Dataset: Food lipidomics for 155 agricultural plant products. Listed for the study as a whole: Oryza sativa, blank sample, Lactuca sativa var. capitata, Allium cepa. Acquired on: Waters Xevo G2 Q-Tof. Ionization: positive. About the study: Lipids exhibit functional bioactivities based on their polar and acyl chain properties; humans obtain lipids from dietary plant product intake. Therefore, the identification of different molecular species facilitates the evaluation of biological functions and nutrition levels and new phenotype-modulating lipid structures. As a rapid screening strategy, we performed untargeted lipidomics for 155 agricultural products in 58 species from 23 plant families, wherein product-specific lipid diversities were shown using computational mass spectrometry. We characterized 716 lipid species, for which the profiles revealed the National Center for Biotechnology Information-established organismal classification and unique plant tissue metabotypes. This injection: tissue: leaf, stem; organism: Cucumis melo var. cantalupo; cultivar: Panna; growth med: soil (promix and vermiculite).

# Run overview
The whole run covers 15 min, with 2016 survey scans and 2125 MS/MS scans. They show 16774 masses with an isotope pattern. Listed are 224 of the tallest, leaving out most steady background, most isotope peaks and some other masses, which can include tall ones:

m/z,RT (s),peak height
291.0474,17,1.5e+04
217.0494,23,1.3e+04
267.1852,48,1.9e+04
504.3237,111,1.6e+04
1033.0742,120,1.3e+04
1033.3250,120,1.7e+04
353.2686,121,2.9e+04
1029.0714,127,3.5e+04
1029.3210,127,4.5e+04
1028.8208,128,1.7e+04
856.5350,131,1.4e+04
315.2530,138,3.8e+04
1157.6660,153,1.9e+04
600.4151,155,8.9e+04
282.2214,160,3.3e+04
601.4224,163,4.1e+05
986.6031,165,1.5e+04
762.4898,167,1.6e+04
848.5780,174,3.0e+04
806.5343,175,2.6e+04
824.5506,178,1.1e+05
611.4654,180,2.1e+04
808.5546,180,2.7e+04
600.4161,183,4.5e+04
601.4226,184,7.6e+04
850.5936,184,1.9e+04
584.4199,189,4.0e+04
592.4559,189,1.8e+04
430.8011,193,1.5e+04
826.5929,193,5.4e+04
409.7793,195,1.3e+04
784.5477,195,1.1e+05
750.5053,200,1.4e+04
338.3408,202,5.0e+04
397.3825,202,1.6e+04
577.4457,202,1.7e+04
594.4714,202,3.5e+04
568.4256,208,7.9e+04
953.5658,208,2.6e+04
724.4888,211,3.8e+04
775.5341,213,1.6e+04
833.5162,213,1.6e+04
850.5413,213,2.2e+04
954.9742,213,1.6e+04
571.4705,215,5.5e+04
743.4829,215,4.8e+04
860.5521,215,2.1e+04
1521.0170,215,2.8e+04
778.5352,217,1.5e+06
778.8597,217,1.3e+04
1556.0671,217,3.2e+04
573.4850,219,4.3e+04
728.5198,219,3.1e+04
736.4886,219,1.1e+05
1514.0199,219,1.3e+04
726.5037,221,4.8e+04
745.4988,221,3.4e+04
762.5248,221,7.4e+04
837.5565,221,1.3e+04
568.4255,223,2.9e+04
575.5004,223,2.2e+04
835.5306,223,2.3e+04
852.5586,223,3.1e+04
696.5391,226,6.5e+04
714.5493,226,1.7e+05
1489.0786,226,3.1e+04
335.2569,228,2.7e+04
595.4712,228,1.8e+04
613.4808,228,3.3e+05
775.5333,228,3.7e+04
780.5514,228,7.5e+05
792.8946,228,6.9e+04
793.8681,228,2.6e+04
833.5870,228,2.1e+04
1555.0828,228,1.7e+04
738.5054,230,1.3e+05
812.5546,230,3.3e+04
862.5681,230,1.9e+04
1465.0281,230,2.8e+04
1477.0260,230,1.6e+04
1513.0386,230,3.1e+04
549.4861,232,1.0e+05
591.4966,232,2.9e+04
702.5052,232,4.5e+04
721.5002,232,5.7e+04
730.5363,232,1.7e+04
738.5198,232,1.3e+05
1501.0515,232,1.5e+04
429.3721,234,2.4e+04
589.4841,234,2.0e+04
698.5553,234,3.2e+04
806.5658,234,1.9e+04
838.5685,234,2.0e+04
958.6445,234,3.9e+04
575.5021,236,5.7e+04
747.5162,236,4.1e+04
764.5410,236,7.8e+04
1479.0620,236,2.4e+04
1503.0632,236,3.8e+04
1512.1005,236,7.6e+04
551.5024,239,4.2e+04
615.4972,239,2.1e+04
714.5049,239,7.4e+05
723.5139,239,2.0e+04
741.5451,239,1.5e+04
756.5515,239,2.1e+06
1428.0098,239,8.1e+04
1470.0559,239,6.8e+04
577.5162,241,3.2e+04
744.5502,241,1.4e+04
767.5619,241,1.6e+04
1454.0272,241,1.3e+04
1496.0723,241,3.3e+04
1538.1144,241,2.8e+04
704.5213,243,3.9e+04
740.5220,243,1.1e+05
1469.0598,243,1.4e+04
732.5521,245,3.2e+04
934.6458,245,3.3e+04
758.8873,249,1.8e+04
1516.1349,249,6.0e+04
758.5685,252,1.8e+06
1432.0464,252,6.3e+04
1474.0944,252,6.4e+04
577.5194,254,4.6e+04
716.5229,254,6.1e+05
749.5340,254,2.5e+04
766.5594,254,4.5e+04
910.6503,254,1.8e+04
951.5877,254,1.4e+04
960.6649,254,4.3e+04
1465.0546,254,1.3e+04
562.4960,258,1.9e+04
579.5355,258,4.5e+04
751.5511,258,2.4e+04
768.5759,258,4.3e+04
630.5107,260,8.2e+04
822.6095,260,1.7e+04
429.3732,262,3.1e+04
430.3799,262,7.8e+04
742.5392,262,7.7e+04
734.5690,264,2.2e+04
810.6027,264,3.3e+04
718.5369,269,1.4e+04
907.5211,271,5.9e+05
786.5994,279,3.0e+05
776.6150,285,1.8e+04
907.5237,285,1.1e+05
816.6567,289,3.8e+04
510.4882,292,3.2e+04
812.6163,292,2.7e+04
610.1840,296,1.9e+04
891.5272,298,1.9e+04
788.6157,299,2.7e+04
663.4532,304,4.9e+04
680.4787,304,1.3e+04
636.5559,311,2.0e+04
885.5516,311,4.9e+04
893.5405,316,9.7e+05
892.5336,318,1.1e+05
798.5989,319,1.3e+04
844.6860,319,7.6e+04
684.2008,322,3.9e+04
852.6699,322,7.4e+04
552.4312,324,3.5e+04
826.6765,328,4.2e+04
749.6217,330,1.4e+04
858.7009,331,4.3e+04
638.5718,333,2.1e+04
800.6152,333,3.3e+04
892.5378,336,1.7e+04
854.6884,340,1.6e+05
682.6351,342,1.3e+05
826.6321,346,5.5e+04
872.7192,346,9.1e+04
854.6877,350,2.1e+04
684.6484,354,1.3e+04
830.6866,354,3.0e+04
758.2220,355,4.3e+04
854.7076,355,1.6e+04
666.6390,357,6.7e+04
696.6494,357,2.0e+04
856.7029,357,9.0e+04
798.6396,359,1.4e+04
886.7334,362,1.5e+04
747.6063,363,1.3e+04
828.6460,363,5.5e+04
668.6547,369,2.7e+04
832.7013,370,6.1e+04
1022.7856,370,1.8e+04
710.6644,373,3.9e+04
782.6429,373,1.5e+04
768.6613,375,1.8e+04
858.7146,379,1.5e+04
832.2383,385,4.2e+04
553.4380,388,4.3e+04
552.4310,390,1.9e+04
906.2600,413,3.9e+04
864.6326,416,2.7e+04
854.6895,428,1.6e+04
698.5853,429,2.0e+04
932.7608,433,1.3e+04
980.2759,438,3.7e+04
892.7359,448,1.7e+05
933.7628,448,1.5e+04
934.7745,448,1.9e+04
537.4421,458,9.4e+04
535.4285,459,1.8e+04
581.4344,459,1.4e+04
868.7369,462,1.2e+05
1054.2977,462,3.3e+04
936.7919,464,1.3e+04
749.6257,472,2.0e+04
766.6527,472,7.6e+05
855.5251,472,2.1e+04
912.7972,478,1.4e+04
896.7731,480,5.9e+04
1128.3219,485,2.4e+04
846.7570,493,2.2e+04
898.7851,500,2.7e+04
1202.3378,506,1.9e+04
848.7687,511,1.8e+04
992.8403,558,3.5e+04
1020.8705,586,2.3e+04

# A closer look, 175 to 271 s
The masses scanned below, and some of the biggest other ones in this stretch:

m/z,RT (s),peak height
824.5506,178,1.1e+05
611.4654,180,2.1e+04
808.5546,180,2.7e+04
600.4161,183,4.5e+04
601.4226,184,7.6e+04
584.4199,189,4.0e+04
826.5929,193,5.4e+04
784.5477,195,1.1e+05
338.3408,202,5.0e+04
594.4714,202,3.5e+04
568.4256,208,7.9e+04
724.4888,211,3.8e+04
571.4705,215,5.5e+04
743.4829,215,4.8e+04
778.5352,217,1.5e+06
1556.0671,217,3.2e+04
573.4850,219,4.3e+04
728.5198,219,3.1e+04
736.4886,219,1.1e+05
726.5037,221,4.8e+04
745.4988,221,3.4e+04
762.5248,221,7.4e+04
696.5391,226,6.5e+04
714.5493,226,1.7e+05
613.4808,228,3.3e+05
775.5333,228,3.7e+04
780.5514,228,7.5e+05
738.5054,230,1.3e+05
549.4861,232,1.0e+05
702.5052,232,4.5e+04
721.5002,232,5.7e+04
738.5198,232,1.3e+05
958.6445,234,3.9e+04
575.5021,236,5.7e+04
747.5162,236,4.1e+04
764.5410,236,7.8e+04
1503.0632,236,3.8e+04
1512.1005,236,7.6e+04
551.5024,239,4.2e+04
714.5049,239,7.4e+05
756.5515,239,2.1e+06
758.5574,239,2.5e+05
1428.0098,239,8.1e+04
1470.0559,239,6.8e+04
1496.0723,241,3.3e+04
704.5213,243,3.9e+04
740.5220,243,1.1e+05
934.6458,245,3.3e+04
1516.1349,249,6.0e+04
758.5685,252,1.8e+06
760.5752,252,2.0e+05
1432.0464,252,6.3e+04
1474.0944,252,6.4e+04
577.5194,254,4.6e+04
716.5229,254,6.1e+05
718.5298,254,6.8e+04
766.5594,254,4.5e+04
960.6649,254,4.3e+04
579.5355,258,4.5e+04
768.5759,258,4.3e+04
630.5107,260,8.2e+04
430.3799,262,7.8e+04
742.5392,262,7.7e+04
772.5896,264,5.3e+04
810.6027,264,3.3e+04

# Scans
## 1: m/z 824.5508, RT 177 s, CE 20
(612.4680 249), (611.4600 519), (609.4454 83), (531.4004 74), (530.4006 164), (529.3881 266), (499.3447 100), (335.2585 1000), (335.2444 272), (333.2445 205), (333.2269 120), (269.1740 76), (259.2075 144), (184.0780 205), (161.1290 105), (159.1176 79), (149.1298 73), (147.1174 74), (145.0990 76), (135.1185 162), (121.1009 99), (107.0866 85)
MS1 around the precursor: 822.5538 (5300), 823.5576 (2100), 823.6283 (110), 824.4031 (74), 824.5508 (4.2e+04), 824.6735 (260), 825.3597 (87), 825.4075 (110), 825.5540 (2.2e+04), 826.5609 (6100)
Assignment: Small ions: 147.1174 C11H15+, 135.1185 C10H15+, 107.0866 C8H11+. Formula: undetermined. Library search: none.

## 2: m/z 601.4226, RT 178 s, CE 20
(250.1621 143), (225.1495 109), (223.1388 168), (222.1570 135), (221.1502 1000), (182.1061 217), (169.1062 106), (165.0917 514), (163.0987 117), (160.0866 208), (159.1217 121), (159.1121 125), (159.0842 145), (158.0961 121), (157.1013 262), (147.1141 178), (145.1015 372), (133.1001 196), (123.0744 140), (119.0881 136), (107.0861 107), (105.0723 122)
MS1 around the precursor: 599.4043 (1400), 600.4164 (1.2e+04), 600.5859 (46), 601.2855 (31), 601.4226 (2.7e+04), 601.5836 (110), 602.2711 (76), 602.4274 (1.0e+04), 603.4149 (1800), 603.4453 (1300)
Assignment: Composition C40H57O4+; not identified further. This scan alone may not settle the call. Much of the strong signal is not assigned to this ion.

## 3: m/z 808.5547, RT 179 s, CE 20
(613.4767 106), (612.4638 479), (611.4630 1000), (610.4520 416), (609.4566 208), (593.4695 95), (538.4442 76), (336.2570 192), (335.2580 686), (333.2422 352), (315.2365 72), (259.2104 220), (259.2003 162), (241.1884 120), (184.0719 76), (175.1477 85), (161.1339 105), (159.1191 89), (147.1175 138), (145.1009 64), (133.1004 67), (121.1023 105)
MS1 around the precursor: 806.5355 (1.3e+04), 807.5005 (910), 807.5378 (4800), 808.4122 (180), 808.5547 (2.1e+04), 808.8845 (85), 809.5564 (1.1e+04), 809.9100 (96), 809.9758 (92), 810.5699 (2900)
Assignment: Tentative composition C45H79NO9P+. This scan alone may not settle the call. (p = 0.71).
Fragment ions:
  609.4566 C39H61O5+
  335.2580 C21H35O3+
  333.2422 C21H33O3+
  184.0719 C5H15NO4P+
  175.1477 C13H19+
  161.1339 C12H17+
  147.1175 C11H15+
  145.1009 C11H13+
  133.1004 C10H13+
  121.1023 C9H13+

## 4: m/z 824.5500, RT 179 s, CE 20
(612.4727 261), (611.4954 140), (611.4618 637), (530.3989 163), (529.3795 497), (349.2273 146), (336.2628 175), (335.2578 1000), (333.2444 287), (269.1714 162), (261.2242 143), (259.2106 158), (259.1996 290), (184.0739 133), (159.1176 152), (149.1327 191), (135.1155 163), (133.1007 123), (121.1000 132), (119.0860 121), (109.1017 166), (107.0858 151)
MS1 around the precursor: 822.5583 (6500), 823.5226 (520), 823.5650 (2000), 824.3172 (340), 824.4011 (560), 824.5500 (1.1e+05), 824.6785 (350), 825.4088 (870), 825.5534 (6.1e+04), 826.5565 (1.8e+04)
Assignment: Small ions: 119.0860 C9H11+, 109.1017 C8H13+. Formula: undetermined. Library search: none.

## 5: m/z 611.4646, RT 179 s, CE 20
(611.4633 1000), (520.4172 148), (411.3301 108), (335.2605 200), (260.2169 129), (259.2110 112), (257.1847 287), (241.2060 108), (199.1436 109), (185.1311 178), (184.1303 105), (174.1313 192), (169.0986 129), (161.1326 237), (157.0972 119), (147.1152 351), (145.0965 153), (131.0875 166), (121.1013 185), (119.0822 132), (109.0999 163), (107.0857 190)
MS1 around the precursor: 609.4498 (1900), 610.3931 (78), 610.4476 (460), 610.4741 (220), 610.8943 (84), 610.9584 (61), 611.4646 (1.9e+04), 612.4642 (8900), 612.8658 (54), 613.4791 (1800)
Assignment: Comes out with scan 3, which has this ion among its fragments, so it may be a piece formed before the scan. Without that clue: Tentative composition C39H63O5+. This scan alone may not settle the call.

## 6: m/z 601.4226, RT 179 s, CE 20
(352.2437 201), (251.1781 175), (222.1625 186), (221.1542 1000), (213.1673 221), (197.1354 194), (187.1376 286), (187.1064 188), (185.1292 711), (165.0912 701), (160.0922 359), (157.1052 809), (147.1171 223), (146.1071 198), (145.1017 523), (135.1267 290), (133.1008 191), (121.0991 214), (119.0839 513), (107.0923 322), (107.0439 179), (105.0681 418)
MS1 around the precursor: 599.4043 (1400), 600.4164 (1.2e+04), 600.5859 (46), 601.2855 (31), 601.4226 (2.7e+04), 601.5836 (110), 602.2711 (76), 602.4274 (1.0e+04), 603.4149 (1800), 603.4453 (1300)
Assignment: Tentative composition C40H57O4+. (p = 0.56).
Fragment ions:
  251.1781 C19H23+
  221.1542 C14H21O2+
  165.0912 C10H13O2+
  147.1171 C11H15+
  145.1017 C11H13+
  133.1008 C10H13+
  119.0839 C9H11+
  105.0681 C8H9+

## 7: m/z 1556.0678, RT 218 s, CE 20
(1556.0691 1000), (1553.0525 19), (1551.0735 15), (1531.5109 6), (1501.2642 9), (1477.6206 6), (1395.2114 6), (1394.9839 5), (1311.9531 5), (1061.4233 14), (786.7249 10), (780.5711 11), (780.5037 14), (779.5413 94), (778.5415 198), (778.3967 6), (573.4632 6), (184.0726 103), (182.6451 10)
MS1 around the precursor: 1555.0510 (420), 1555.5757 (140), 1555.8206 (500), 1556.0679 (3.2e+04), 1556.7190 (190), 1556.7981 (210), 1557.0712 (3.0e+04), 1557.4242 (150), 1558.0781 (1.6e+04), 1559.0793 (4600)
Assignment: Composition C88H153N2O16P2+; not identified further. Another ion of the same compound would help confirm this.

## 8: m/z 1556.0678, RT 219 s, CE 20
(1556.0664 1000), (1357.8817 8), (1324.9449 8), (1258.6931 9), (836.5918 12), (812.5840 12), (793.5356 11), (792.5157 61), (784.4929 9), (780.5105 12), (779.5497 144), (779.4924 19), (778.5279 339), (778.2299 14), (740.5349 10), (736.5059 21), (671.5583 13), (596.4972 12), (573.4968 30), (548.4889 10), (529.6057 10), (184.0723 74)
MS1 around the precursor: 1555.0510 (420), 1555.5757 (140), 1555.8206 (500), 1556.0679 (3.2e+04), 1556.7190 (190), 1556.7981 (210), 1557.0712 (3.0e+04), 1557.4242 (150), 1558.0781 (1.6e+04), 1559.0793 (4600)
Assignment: Composition C88H153N2O16P2+; not identified further. Another ion of the same compound would help confirm this.

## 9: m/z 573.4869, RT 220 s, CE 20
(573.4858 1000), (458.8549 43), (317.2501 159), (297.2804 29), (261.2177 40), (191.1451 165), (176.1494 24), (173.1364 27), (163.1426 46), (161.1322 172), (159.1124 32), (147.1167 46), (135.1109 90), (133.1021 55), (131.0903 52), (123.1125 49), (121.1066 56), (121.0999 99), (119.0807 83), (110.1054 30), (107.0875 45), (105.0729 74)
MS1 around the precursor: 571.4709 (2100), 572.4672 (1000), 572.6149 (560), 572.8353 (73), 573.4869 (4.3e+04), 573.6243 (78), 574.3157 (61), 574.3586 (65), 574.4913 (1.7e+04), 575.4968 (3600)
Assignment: Tentative composition C37H65O4+.

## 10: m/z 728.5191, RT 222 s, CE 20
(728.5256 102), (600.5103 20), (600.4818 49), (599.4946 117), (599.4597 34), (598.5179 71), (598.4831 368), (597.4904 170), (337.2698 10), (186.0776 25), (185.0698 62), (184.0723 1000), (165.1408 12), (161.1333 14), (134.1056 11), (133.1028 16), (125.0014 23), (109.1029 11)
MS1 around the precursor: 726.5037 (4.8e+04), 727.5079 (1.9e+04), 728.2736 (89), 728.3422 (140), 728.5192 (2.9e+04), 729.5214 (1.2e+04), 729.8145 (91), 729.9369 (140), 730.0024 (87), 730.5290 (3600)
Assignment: Tentative composition C40H73NO8P+. What was isolated is the M+2 isotope of that ion. (p = 0.64)

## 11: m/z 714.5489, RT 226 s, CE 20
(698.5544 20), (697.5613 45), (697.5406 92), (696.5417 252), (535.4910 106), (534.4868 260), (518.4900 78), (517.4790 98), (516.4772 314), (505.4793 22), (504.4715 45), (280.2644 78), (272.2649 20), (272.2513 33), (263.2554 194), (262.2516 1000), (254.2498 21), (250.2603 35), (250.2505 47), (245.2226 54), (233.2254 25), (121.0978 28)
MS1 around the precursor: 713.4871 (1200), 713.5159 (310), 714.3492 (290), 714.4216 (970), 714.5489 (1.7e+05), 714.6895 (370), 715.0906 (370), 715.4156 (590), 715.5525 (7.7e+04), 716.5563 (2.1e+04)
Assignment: A weak lead: HexCer 34:2;O3, C40H75NO9, [M+H]+. (p = 0.53).
Fragment ions:
  696.5417 C40H74NO8+ (loss of H2O)
  534.4868 C34H64NO3+
  518.4900 C34H64NO2+
  516.4772 C34H62NO2+
  280.2644 C18H34NO+
  262.2516 C18H32N+
  250.2505 C17H32N+

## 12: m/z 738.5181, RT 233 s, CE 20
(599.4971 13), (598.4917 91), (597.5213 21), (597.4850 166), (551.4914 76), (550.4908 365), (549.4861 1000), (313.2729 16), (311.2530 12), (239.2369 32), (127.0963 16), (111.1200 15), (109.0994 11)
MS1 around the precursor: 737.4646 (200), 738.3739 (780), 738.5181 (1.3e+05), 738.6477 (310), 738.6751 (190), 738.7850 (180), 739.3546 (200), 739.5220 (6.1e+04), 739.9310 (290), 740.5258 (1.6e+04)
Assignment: Candidate ion formulas, none certain: C41H72NO10+, score 0.11. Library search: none.

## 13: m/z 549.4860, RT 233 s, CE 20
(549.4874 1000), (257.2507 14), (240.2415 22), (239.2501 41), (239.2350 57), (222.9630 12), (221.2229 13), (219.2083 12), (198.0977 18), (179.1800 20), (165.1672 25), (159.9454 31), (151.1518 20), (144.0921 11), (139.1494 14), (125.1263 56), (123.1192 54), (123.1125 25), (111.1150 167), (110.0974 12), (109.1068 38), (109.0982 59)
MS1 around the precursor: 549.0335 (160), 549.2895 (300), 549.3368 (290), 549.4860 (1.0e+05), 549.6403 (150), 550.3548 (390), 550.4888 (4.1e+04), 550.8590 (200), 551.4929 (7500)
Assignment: Tentative composition C35H65O4+. This scan alone may not settle the call.

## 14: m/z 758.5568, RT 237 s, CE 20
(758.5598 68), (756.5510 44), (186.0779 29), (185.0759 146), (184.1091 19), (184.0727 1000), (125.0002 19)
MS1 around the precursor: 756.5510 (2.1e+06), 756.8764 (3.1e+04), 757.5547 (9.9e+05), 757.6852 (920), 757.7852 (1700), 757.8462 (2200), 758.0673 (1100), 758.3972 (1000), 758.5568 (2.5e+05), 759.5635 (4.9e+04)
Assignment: Probably PC 34:3, C42H78NO8P, as [M+H]+. What was isolated is the M+2 isotope of that ion. (p = 0.82)

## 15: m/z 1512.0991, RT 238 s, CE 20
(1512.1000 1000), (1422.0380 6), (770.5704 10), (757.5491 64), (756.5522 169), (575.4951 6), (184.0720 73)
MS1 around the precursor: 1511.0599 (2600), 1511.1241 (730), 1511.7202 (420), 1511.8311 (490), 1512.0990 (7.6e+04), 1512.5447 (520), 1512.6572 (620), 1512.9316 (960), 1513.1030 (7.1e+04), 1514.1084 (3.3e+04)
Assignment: Composition C84H157N2O16P2+; not identified further. Another ion of the same compound would help confirm this.

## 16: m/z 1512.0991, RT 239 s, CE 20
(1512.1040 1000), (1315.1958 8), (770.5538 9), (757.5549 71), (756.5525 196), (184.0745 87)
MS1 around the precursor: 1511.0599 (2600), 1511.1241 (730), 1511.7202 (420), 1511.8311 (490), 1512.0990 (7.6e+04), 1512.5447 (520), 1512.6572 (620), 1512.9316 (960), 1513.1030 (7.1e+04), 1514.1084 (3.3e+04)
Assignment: Composition C84H157N2O16P2+; not identified further. Another ion of the same compound would help confirm this.

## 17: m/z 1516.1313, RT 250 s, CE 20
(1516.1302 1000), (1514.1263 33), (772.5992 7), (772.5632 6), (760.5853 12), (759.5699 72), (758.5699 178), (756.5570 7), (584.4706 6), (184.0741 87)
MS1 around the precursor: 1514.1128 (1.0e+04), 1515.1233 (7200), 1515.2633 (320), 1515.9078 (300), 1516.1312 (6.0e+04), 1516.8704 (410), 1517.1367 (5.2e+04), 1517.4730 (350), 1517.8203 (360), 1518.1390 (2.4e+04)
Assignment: Composition C84H161N2O16P2+; not identified further. Another ion of the same compound would help confirm this.

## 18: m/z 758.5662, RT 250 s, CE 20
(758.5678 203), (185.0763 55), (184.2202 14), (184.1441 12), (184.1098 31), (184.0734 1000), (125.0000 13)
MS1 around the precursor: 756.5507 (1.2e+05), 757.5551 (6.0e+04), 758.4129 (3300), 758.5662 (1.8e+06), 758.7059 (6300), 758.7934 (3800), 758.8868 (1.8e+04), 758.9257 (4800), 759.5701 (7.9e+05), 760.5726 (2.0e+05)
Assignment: Fragments are those of a phosphatidylcholine. Mass fits PC 34:2, C42H80NO8P, as [M+H]+. Only the total of carbons and double bonds is known.
Fragment ions:
  758.5678 C42H81NO8P+ (precursor)
  184.0734 C5H15NO4P+

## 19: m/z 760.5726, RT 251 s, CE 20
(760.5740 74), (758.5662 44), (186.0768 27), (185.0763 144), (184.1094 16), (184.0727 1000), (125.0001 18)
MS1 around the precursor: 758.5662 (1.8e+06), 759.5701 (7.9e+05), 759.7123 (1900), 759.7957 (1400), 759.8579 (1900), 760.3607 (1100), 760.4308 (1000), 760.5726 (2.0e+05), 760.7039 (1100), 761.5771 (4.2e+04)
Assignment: Probably PC 34:2, C42H80NO8P, as [M+H]+. What was isolated is the M+2 isotope of that ion. (p = 0.75)

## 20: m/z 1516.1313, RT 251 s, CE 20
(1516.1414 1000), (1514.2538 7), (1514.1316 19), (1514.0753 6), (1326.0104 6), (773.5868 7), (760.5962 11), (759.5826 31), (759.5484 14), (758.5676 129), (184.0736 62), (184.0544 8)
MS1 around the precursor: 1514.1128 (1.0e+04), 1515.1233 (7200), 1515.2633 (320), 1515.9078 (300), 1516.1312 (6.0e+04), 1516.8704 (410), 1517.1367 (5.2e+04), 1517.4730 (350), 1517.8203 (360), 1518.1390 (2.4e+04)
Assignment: Comes out with scan 18, and the two masses fit one molecule, C42H80NO8P, as [M+H]+ there and [2M+H]+ here. The ion is then C84H161N2O16P2+.

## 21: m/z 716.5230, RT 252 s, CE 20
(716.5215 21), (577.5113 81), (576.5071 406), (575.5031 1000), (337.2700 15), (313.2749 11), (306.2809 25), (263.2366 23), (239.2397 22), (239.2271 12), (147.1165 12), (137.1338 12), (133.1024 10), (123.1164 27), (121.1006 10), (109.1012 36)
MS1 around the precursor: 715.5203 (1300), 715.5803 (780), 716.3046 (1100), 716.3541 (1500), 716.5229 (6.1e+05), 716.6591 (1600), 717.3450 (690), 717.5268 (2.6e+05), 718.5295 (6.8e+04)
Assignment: [M+H]+ of PE 34:2, C39H74NO8P (rule-based lipid annotation).
Fragment ions:
  716.5215 C39H75NO8P+ (precursor)
  575.5031 C37H67O4+

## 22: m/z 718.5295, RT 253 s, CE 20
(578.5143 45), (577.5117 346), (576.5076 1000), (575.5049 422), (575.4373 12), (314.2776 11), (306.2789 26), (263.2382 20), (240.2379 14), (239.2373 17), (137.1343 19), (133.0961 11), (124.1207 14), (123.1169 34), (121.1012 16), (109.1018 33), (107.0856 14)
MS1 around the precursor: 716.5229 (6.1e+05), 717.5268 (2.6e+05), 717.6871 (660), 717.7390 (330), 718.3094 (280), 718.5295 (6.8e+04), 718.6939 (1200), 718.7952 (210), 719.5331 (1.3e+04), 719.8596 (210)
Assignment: Probably PE 34:2, C39H74NO8P, as [M+H]+. What was isolated is the M+2 isotope of that ion. (p = 0.77)

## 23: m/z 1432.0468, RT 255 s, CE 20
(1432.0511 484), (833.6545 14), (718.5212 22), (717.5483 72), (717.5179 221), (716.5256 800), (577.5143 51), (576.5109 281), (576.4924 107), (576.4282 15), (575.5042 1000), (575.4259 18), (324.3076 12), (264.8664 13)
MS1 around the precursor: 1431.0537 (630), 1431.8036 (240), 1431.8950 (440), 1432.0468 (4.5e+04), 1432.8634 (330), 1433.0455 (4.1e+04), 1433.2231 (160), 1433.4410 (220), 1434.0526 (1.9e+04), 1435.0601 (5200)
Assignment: Appears at about the same time as scan 21, and the two masses fit one molecule, C39H74NO8P, as [M+H]+ there and [2M+H]+ here. The ion is then C78H149N2O16P2+.

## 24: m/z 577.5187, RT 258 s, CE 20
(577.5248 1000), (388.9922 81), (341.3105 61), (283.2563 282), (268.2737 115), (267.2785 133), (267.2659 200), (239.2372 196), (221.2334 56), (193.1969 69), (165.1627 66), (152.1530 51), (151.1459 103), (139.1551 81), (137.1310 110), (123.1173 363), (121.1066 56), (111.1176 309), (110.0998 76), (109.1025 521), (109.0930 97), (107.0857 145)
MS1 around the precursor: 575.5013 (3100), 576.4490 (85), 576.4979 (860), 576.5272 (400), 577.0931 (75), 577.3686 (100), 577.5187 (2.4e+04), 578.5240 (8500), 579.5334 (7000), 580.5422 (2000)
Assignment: Tentative composition C37H69O4+. (p = 0.59).
Possible structures for C37H68O4 [M+H]+ (probability):
  CCCCCCCCCCCCC=CCCC(O)C(O)CCCCCCCCCCCCCCC1=CC(C)OC1=O 8%
  Cohibin D, CCCCCCCCCCCCCCC=CCCC(O)C(O)CCCCCCCCCCCCC1=CC(C)OC1=O 5%
  not listed 87%
Fragment ions:
  577.5248 C37H69O4+ (precursor)
  267.2659 C18H35O+
  239.2372 C16H31O+
  193.1969 C14H25+
  165.1627 C12H21+
  137.1310 C10H17+
  123.1173 C9H15+
  111.1176 C8H15+
  109.1025 C8H13+
  107.0857 C8H11+

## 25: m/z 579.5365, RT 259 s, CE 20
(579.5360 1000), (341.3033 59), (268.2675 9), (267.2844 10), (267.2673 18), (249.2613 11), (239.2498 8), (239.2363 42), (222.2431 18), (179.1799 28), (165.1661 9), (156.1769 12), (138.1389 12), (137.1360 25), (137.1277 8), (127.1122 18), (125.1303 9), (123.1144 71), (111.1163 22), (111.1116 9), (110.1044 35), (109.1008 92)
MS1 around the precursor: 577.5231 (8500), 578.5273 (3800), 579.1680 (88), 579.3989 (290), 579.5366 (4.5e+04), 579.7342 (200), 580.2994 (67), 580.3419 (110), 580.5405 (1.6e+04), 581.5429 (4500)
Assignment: Tentative composition C37H71O4+. This scan alone may not settle the call. (p = 0.80).
Fragment ions:
  579.5360 C37H71O4+ (precursor)
  341.3033 C21H41O3+
  267.2673 C18H35O+
  239.2363 C16H31O+
  179.1799 C13H23+
  127.1122 C8H15O+
  111.1163 C8H15+
  109.1008 C8H13+

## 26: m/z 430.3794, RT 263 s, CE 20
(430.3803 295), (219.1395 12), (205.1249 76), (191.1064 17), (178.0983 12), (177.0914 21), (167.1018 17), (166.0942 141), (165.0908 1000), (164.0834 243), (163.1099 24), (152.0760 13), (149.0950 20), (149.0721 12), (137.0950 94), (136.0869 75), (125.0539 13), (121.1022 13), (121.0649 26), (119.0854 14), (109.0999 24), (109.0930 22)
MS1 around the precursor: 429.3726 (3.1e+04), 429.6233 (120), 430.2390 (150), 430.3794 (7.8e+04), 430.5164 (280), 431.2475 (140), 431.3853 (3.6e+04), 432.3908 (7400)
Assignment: Tentative composition C29H49O2+. What was isolated is the M+1 isotope of that ion. (p = 0.79)

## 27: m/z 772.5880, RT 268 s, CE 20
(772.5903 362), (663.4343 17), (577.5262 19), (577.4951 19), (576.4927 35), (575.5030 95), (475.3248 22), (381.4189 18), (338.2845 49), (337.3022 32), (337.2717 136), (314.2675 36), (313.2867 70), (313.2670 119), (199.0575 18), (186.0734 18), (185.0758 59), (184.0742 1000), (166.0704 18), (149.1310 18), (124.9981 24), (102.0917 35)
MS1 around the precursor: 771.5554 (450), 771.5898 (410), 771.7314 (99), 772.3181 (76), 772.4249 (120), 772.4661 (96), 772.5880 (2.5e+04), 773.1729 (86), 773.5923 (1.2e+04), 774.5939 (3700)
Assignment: Composition C43H83NO8P+; not identified further. (p = 0.99).
Fragment ions:
  772.5903 C43H83NO8P+ (precursor)
  575.5030 C37H67O4+
  337.2717 C21H37O3+
  313.2867 C23H37+

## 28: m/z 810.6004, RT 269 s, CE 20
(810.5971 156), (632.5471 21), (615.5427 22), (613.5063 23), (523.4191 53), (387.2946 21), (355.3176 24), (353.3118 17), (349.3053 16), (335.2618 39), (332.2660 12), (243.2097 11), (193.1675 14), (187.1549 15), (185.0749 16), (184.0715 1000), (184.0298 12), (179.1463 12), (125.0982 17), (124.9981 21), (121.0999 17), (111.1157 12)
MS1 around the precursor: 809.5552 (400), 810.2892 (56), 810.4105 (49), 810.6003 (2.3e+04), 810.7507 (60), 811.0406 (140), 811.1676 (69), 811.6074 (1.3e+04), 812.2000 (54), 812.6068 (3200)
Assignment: phosphatidylcholine; PC 38:4; C46H84NO8P; [M+H]+.
Fragment ions:
  810.5971 C46H85NO8P+ (precursor)
  184.0715 C5H15NO4P+

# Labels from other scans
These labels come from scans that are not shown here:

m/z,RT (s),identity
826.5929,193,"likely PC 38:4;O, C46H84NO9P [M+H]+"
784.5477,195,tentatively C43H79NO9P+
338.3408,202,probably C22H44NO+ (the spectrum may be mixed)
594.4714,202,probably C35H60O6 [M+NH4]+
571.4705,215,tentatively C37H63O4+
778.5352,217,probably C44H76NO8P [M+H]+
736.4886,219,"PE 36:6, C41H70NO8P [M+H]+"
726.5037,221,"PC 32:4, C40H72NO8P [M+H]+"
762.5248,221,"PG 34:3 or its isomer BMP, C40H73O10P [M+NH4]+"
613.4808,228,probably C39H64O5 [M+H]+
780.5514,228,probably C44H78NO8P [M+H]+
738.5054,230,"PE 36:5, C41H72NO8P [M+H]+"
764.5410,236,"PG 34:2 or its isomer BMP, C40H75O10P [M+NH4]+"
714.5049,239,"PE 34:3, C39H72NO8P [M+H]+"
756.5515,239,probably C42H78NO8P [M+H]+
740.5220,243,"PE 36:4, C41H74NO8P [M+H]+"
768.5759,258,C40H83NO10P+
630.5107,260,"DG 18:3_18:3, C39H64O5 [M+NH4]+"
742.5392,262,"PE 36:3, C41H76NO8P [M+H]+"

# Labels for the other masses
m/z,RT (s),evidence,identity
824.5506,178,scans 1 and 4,no label
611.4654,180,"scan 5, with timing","C39H63O5+, probably an in-source fragment of the molecule that gives 808.5546 (tentatively C45H79NO9P+)"
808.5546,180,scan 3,tentatively C45H79NO9P+
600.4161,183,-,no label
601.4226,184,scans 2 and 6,probably C40H57O4+ (the spectrum may be mixed)
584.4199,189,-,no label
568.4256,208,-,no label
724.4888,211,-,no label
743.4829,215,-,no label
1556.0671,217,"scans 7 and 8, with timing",probably [2M+H]+ of the molecule that gives 778.5352 (C44H76NO8P)
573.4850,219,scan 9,tentatively C37H65O4+
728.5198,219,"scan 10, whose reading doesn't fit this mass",no label
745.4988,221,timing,probably [M+H]+ of the molecule that gives 762.5248 (PG 34:3 or its isomer BMP)
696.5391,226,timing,probably [M+H-H2O]+ of the molecule that gives 714.5493 (tentatively HexCer 34:2;O3)
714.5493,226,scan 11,"tentatively HexCer 34:2;O3, C40H75NO9 [M+H]+"
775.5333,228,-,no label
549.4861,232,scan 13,tentatively C35H65O4+
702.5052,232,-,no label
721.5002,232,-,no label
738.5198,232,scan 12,no label
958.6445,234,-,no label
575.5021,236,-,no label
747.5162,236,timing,probably [M+H]+ of the molecule that gives 764.5410 (PG 34:2 or its isomer BMP)
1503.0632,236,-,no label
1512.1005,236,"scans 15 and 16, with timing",probably [2M+H]+ of the molecule that gives 756.5515 (C42H78NO8P)
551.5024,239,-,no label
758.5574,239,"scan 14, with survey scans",probably an isotope peak of 756.5515
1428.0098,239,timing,probably [2M+H]+ of the molecule that gives 714.5049 (PE 34:3)
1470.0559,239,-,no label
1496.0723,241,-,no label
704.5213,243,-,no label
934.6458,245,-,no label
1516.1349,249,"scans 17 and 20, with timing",probably [2M+H]+ of the molecule that gives 758.5685 (PC 34:2)
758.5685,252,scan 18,"PC 34:2, C42H80NO8P [M+H]+"
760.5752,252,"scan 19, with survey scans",probably an isotope peak of 758.5685
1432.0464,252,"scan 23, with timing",probably [2M+H]+ of the molecule that gives 716.5229 (PE 34:2)
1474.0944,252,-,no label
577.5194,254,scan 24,tentatively C37H69O4+
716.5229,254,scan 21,"PE 34:2, C39H74NO8P [M+H]+"
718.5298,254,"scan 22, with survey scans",probably an isotope peak of 716.5229
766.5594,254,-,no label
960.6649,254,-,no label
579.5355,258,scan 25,tentatively C37H71O4+
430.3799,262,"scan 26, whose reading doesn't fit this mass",no label
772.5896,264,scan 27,C43H83NO8P+
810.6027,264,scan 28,"PC 38:4, C46H84NO8P [M+H]+"

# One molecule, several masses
- At 217 s, 2 masses probably come from one molecule, C44H76NO8P: 778.5352 [M+H]+ and 1556.0671 [2M+H]+.
- At 221 s, 2 masses probably come from one molecule, PG 34:3 or its isomer BMP (C40H73O10P): 762.5248 [M+NH4]+ and 745.4988 [M+H]+.
- At 226 s, 2 masses probably come from one molecule, tentatively HexCer 34:2;O3 (C40H75NO9): 714.5493 [M+H]+ and 696.5391 [M+H-H2O]+.
- At 236 s, 2 masses probably come from one molecule, PG 34:2 or its isomer BMP (C40H75O10P): 764.5410 [M+NH4]+ and 747.5162 [M+H]+.
- At 239 s, 2 masses probably come from one molecule, PE 34:3 (C39H72NO8P): 714.5049 [M+H]+ and 1428.0098 [2M+H]+.
- At 239 s, 2 masses probably come from one molecule, C42H78NO8P: 756.5515 [M+H]+ and 1512.1005 [2M+H]+.
- At 252 s, 2 masses probably come from one molecule, PC 34:2 (C42H80NO8P): 758.5685 [M+H]+ and 1516.1349 [2M+H]+.
- At 254 s, 2 masses probably come from one molecule, PE 34:2 (C39H74NO8P): 716.5229 [M+H]+ and 1432.0464 [2M+H]+.